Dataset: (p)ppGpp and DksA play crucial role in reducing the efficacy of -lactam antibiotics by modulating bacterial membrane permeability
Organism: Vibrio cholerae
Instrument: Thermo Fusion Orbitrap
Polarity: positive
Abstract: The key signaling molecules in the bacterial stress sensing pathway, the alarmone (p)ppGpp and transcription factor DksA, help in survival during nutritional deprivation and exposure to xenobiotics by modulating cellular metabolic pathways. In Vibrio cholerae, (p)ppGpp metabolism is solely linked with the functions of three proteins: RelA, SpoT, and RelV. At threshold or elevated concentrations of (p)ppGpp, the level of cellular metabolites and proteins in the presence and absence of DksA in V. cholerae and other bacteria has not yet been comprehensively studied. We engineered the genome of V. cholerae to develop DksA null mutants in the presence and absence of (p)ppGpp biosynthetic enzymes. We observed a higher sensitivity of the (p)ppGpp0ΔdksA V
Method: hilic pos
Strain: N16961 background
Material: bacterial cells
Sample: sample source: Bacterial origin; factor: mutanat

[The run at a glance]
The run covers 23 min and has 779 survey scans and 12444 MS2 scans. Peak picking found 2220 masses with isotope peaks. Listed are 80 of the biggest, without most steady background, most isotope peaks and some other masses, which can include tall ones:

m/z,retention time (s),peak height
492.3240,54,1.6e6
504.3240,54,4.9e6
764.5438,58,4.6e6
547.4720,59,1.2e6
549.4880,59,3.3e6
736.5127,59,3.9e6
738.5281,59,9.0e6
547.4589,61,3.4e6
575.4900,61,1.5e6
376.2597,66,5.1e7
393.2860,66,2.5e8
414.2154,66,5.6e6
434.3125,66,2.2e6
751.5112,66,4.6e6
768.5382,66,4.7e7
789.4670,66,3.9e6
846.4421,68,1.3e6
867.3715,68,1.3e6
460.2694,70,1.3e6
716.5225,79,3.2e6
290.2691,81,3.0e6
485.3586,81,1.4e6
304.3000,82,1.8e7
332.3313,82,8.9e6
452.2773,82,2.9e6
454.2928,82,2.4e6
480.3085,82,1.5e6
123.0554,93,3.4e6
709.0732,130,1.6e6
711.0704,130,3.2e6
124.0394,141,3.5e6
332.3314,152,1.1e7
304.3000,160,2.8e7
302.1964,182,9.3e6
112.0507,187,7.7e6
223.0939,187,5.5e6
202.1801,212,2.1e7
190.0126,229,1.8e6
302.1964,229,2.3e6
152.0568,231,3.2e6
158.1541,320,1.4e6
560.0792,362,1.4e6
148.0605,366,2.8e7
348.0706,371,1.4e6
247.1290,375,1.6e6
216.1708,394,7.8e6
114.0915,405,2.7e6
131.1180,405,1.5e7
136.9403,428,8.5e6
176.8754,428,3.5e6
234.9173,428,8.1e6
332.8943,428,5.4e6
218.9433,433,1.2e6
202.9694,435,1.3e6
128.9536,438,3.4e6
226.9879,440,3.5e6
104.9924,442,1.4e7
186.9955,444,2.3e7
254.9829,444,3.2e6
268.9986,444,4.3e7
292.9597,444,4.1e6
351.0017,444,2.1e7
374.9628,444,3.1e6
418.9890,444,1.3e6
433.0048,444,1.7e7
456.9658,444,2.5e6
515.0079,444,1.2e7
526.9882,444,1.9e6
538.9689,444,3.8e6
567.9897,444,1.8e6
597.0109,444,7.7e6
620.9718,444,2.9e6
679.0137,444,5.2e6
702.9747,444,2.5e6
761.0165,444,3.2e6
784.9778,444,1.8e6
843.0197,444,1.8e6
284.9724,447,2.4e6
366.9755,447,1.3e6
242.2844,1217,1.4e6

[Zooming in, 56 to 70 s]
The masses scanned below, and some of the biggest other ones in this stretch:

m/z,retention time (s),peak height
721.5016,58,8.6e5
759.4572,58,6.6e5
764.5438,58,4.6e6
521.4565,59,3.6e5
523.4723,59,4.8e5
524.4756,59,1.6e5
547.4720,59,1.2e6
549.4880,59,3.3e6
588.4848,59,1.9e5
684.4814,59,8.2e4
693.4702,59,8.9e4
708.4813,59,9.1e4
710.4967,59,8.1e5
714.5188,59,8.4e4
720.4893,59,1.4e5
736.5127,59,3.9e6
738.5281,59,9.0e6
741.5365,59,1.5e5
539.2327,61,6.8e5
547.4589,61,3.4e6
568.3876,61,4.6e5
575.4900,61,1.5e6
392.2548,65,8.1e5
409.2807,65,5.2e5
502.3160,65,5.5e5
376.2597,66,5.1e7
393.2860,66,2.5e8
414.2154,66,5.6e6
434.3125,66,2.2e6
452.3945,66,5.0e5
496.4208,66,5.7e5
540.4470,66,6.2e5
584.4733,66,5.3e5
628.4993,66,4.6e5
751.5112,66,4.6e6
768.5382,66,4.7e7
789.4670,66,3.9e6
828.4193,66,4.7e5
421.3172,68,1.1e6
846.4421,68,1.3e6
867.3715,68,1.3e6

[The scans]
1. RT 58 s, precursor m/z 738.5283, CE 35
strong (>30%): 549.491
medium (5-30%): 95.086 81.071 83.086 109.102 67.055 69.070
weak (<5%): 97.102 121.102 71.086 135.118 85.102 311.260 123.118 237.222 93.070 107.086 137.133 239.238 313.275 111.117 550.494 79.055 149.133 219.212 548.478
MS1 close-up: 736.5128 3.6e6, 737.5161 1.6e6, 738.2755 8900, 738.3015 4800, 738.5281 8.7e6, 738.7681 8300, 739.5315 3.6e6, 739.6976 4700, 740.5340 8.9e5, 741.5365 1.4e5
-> Fragments are those of a phosphatidylglycerol (or its isomer BMP). Mass fits PG 32:1, C38H73O10P, as [M+NH4]+. Sum composition; the individual chains are not resolved.
Assigned peaks: 67.055: C5H7+; 69.070: C5H9+; 71.086: C5H11+; 81.071: C6H9+; 83.086: C6H11+; 95.086: C7H11+; 97.102: C7H13+; 109.102: C8H13+; 121.102: C9H13+; 549.491: C35H65O4+

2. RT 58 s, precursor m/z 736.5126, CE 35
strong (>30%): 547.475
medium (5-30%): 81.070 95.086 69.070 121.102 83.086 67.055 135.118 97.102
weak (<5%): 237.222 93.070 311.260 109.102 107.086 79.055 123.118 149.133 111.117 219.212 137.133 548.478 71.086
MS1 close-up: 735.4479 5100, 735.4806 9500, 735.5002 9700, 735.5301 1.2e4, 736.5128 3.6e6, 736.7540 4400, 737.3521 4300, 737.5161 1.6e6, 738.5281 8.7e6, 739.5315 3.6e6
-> [M+NH4]+ of PG 32:2, C38H71O10P (rule-based lipid annotation).
Assigned peaks: 67.055: C5H7+; 69.070: C5H9+; 81.070: C6H9+; 83.086: C6H11+; 93.070: C7H9+; 95.086: C7H11+; 97.102: C7H13+; 109.102: C8H13+; 121.102: C9H13+; 135.118: C10H15+; 237.222: C16H29O+; 311.260: C19H35O3+; 547.475: C35H63O4+

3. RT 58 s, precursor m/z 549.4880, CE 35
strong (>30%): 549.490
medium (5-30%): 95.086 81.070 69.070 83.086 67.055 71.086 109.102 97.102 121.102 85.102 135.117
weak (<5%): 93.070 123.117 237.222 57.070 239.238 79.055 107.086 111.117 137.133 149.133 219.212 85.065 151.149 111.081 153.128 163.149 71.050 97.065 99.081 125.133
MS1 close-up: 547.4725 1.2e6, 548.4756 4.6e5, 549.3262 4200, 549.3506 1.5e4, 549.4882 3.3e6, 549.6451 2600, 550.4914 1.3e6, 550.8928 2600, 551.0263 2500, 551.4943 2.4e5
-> Composition C35H65O4+; not identified further. Confidence 1.00. Class: Glycerolipids.
Assigned peaks: 57.070: C4H9+; 67.055: C5H7+; 69.070: C5H9+; 71.086: C5H11+; 79.055: C6H7+; 81.070: C6H9+; 83.086: C6H11+; 85.065: C5H9O+; 85.102: C6H13+; 93.070: C7H9+; 95.086: C7H11+; 97.102: C7H13+; 107.086: C8H11+; 109.102: C8H13+; 111.117: C8H15+; 121.102: C9H13+; 123.117: C9H15+; 135.117: C10H15+; 137.133: C10H17+; 149.133: C11H17+; 219.212: C16H27+; 237.222: C16H29O+; 239.238: C16H31O+; 549.490: C35H65O4+ precursor

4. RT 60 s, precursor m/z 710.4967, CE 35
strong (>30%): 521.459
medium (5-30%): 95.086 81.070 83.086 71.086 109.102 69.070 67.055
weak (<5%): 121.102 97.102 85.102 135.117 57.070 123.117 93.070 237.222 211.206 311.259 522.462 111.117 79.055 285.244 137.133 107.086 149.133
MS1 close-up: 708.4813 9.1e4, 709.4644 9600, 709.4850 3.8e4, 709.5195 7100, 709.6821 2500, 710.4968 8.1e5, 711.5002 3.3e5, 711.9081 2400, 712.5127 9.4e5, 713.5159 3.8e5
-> Level 3: PG 30:1 | C36H69O10P | [M+NH4]+. Sum composition; the individual chains are not resolved.
Assigned peaks: 67.055: C5H7+; 69.070: C5H9+; 71.086: C5H11+; 81.070: C6H9+; 83.086: C6H11+; 95.086: C7H11+; 109.102: C8H13+; 121.102: C9H13+; 521.459: C33H61O4+

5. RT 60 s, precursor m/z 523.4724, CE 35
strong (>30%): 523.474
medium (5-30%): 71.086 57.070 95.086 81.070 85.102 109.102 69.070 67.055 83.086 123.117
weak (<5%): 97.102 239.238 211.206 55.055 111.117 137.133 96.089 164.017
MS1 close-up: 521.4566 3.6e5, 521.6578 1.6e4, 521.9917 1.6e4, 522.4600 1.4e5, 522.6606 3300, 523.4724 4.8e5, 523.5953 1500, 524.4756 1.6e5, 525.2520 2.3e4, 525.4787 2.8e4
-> Composition C33H63O4+; not identified further. Confidence 1.00. Class: Glycerolipids.
Assigned peaks: 55.055: C4H7+; 57.070: C4H9+; 67.055: C5H7+; 69.070: C5H9+; 71.086: C5H11+; 81.070: C6H9+; 83.086: C6H11+; 85.102: C6H13+; 95.086: C7H11+; 97.102: C7H13+; 109.102: C8H13+; 111.117: C8H15+; 123.117: C9H15+; 137.133: C10H17+; 211.206: C14H27O+; 239.238: C16H31O+; 523.474: C33H63O4+ precursor

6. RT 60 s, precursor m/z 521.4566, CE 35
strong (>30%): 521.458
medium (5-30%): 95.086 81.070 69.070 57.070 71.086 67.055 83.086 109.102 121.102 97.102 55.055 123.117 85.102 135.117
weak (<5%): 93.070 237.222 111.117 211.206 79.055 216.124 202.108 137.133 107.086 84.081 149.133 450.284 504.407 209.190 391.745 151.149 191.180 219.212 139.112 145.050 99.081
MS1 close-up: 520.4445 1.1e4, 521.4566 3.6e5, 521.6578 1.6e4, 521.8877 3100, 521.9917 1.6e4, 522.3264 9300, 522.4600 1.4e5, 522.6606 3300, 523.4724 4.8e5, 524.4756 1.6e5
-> Composition C33H61O4+; not identified further. Confidence 0.99. Class: Glycerolipids.
Assigned peaks: 55.055: C4H7+; 57.070: C4H9+; 67.055: C5H7+; 69.070: C5H9+; 71.086: C5H11+; 79.055: C6H7+; 81.070: C6H9+; 83.086: C6H11+; 85.102: C6H13+; 93.070: C7H9+; 95.086: C7H11+; 97.102: C7H13+; 99.081: C6H11O+; 107.086: C8H11+; 109.102: C8H13+; 111.117: C8H15+; 121.102: C9H13+; 123.117: C9H15+; 135.117: C10H15+; 137.133: C10H17+; 139.112: C9H15O+; 145.050: C6H9O4+; 149.133: C11H17+; 151.149: C11H19+; 191.180: C14H23+; 211.206: C14H27O+; 219.212: C16H27+; 237.222: C16H29O+; 521.458: C33H61O4+ precursor

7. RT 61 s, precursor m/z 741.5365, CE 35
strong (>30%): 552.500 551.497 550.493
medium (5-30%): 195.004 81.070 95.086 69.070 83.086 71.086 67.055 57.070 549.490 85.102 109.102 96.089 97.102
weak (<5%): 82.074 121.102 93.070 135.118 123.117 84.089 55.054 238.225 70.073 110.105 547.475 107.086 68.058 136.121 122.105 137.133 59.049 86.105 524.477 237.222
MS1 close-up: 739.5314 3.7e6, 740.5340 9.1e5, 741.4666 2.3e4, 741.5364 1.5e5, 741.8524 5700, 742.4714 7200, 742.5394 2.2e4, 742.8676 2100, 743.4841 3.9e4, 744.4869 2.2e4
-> Not annotated.

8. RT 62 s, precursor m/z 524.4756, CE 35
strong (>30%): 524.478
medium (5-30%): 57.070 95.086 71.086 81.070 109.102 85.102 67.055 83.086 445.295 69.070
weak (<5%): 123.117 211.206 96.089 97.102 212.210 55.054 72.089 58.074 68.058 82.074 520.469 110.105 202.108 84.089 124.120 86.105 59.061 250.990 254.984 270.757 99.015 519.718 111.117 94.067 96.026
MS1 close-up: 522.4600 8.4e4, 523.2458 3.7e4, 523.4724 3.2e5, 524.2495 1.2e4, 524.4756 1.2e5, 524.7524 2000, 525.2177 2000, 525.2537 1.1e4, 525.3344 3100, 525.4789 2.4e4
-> Best ion formula, uncertain: C33H63O4+.

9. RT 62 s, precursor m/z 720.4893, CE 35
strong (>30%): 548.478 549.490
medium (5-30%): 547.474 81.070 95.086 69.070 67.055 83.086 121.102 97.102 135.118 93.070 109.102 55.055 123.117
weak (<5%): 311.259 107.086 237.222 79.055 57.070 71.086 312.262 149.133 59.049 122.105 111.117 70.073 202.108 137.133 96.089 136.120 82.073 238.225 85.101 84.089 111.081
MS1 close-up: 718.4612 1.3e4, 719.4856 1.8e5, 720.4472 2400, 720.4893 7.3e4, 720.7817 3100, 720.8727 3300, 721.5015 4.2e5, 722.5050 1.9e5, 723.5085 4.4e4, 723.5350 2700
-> Composition C38H72O10P+; not identified further. Confidence 0.95. Class: Glycerophospholipids. What was isolated is the M+1 isotope of that ion.

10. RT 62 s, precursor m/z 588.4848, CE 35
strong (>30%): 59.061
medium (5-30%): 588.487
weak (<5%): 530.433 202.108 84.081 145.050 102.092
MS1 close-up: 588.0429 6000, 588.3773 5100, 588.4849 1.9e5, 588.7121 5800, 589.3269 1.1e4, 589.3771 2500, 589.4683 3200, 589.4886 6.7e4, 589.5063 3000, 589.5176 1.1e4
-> Best ion formula, uncertain: C34H62N5O3+. Another ion of the same compound would help confirm this. Confidence 0.79.
Assigned peaks: 59.061: C2H7N2+; 588.487: C34H62N5O3+ precursor

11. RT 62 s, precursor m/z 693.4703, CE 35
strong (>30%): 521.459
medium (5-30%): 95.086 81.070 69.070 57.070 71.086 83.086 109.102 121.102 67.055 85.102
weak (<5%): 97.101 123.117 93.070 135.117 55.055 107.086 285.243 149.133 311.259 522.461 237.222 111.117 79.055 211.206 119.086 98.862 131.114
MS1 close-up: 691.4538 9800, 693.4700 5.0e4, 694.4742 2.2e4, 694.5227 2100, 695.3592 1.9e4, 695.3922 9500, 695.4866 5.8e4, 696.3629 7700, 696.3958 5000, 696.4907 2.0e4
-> Comes out with scan 4, and together they fit one molecule, C36H69O10P, as [M+NH4]+ there and [M+H]+ here. So this ion is probably C36H70O10P+.
Assigned peaks: 57.070: C4H9+; 67.055: C5H7+; 69.070: C5H9+; 71.086: C5H11+; 81.070: C6H9+; 83.086: C6H11+; 85.102: C6H13+; 95.086: C7H11+; 97.101: C7H13+; 109.102: C8H13+; 121.102: C9H13+; 521.459: C33H61O4+ (C3H9O6P lost)

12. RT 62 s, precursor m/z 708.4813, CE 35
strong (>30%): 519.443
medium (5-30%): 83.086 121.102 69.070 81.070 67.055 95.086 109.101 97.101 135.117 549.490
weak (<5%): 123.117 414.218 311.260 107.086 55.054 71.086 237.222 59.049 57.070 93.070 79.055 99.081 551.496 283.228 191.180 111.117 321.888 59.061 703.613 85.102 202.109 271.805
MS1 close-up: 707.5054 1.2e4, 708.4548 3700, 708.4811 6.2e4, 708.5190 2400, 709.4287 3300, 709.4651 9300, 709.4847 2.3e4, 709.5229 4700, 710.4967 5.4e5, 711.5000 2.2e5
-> Level 3: PG 30:2 | C36H67O10P | [M+NH4]+. Only the total of carbons and double bonds is known.
Assigned peaks: 67.055: C5H7+; 69.070: C5H9+; 81.070: C6H9+; 83.086: C6H11+; 95.086: C7H11+; 97.101: C7H13+; 107.086: C8H11+; 109.101: C8H13+; 121.102: C9H13+; 123.117: C9H15+; 135.117: C10H15+; 311.260: C19H35O3+; 519.443: C33H59O4+; 549.490: C35H65O4+ (CH6NO6P lost)

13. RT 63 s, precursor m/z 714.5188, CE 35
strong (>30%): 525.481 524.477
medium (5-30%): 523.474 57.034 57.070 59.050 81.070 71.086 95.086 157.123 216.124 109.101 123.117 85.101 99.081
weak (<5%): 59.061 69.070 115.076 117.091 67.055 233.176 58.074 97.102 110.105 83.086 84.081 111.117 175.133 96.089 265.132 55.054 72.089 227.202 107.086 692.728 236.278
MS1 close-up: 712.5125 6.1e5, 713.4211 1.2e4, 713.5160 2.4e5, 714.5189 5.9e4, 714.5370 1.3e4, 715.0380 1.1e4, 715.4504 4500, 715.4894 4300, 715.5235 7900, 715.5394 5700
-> Unassigned.

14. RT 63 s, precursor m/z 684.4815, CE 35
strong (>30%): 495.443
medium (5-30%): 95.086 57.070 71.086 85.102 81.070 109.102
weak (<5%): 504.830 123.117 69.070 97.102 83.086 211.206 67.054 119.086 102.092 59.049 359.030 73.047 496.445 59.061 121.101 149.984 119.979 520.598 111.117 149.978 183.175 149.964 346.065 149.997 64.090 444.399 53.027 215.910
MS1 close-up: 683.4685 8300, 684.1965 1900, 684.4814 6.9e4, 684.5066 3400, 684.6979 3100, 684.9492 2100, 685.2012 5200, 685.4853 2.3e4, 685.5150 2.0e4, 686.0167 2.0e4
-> Level 3: PG 28:0 | C34H67O10P | [M+NH4]+.
Assigned peaks: 57.070: C4H9+; 71.086: C5H11+; 81.070: C6H9+; 85.102: C6H13+; 95.086: C7H11+; 109.102: C8H13+; 123.117: C9H15+; 495.443: C31H59O4+

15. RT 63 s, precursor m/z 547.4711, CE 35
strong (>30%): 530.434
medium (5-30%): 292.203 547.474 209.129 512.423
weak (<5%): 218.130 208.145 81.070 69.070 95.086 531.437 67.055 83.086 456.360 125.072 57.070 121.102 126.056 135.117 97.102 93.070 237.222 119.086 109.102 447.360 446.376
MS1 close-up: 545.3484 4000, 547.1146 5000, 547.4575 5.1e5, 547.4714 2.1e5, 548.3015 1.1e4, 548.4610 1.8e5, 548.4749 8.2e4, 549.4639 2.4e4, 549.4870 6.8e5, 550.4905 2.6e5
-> Best ion formula, uncertain: C35H63O4+. This scan alone may not settle the call. The spectrum may be mixed.

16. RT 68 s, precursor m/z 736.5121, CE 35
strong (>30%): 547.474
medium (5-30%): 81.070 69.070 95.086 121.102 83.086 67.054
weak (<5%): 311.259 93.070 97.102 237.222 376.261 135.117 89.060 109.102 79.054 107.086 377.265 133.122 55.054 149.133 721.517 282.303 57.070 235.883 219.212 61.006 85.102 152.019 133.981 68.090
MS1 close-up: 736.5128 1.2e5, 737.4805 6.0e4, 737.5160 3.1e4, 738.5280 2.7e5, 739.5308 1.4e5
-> phosphatidylglycerol (or its isomer BMP); PG 32:2; C38H71O10P; [M+NH4]+.
Assigned peaks: 67.054: C5H7+; 69.070: C5H9+; 81.070: C6H9+; 83.086: C6H11+; 93.070: C7H9+; 95.086: C7H11+; 97.102: C7H13+; 121.102: C9H13+; 135.117: C10H15+; 237.222: C16H29O+; 311.259: C19H35O3+; 376.261: C19H39NO4P+; 547.474: C35H63O4+

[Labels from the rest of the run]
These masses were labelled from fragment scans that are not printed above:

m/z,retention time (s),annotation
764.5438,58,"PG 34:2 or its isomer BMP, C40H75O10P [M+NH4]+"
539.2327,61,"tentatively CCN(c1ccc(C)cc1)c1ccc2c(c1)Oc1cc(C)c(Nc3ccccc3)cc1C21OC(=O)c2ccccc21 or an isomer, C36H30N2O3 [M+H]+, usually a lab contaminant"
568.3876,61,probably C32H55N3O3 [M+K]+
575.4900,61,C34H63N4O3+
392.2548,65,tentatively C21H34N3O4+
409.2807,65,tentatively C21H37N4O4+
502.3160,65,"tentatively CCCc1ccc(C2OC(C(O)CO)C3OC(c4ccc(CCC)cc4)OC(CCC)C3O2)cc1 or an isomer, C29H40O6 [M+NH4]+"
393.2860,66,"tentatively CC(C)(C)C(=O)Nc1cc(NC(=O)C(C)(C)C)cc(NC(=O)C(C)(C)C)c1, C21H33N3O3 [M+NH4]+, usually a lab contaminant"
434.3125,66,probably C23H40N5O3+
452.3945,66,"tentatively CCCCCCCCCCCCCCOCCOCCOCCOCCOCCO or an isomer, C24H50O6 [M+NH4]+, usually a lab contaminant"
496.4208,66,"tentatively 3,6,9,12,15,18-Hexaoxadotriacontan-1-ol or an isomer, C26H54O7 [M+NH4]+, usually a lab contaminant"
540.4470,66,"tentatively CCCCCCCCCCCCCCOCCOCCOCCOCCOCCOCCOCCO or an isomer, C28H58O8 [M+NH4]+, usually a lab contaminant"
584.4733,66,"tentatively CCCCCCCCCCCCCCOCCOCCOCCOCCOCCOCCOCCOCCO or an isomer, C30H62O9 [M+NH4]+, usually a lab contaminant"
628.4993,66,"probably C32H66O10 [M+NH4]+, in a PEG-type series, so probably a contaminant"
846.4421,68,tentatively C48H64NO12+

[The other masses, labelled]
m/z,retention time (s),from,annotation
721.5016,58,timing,probably [M+H]+ of the molecule that gives 738.5281 (PG 32:1 or its isomer BMP)
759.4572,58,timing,probably [M+K]+ of the molecule that gives 738.5281 (PG 32:1 or its isomer BMP)
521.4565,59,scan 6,C33H61O4+
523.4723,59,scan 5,C33H63O4+
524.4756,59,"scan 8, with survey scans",probably an isotope peak of 523.4723
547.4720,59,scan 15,tentatively C35H63O4+ (the spectrum may be mixed)
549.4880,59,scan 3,C35H65O4+
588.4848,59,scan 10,tentatively C34H62N5O3+
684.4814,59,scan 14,"PG 28:0 or its isomer BMP, C34H67O10P [M+NH4]+"
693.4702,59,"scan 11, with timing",probably [M+H]+ of the molecule that gives 710.4967 (PG 30:1 or its isomer BMP)
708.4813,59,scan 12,"PG 30:2 or its isomer BMP, C36H67O10P [M+NH4]+"
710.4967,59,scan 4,"PG 30:1 or its isomer BMP, C36H69O10P [M+NH4]+"
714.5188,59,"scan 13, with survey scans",probably an isotope peak of 712.5126
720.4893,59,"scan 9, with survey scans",probably an isotope peak of 719.4857
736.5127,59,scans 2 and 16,"PG 32:2 or its isomer BMP, C38H71O10P [M+NH4]+"
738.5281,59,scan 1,"PG 32:1 or its isomer BMP, C38H73O10P [M+NH4]+"
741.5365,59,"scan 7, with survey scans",probably an isotope peak of 738.5281
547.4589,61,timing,probably [M+NH4]+ of the molecule that gives 568.3876 (C32H55N3O3)
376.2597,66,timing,"probably [M+H]+ of the molecule that gives 393.2860 (C21H33N3O3), usually a lab contaminant"
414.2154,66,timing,"probably [M+K]+ of the molecule that gives 393.2860 (C21H33N3O3), usually a lab contaminant"
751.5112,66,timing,"probably [2M+H]+ of the molecule that gives 393.2860 (C21H33N3O3), usually a lab contaminant"
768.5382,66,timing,"probably [2M+NH4]+ of the molecule that gives 393.2860 (C21H33N3O3), usually a lab contaminant"
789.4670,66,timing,"probably [2M+K]+ of the molecule that gives 393.2860 (C21H33N3O3), usually a lab contaminant"
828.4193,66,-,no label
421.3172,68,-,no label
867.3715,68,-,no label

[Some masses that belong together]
- At 59 s, 3 masses probably come from one molecule, PG 32:1 or its isomer BMP (C38H73O10P): 738.5281 [M+NH4]+, 721.5016 [M+H]+ and 759.4572 [M+K]+.
- At 59 s, 2 masses probably come from one molecule, PG 30:1 or its isomer BMP (C36H69O10P): 710.4967 [M+NH4]+ and 693.4702 [M+H]+.
- At 61 s, 2 masses probably come from one molecule, C32H55N3O3: 568.3876 [M+K]+ and 547.4589 [M+NH4]+.
- At 66 s, 6 masses probably come from one molecule, tentatively CC(C)(C)C(=O)Nc1cc(NC(=O)C(C)(C)C)cc(NC(=O)C(C)(C)C)c1 (C21H33N3O3), usually a lab contaminant: 393.2860 [M+NH4]+, 376.2597 [M+H]+, 414.2154 [M+K]+, 751.5112 [2M+H]+, 768.5382 [2M+NH4]+ and 789.4670 [2M+K]+.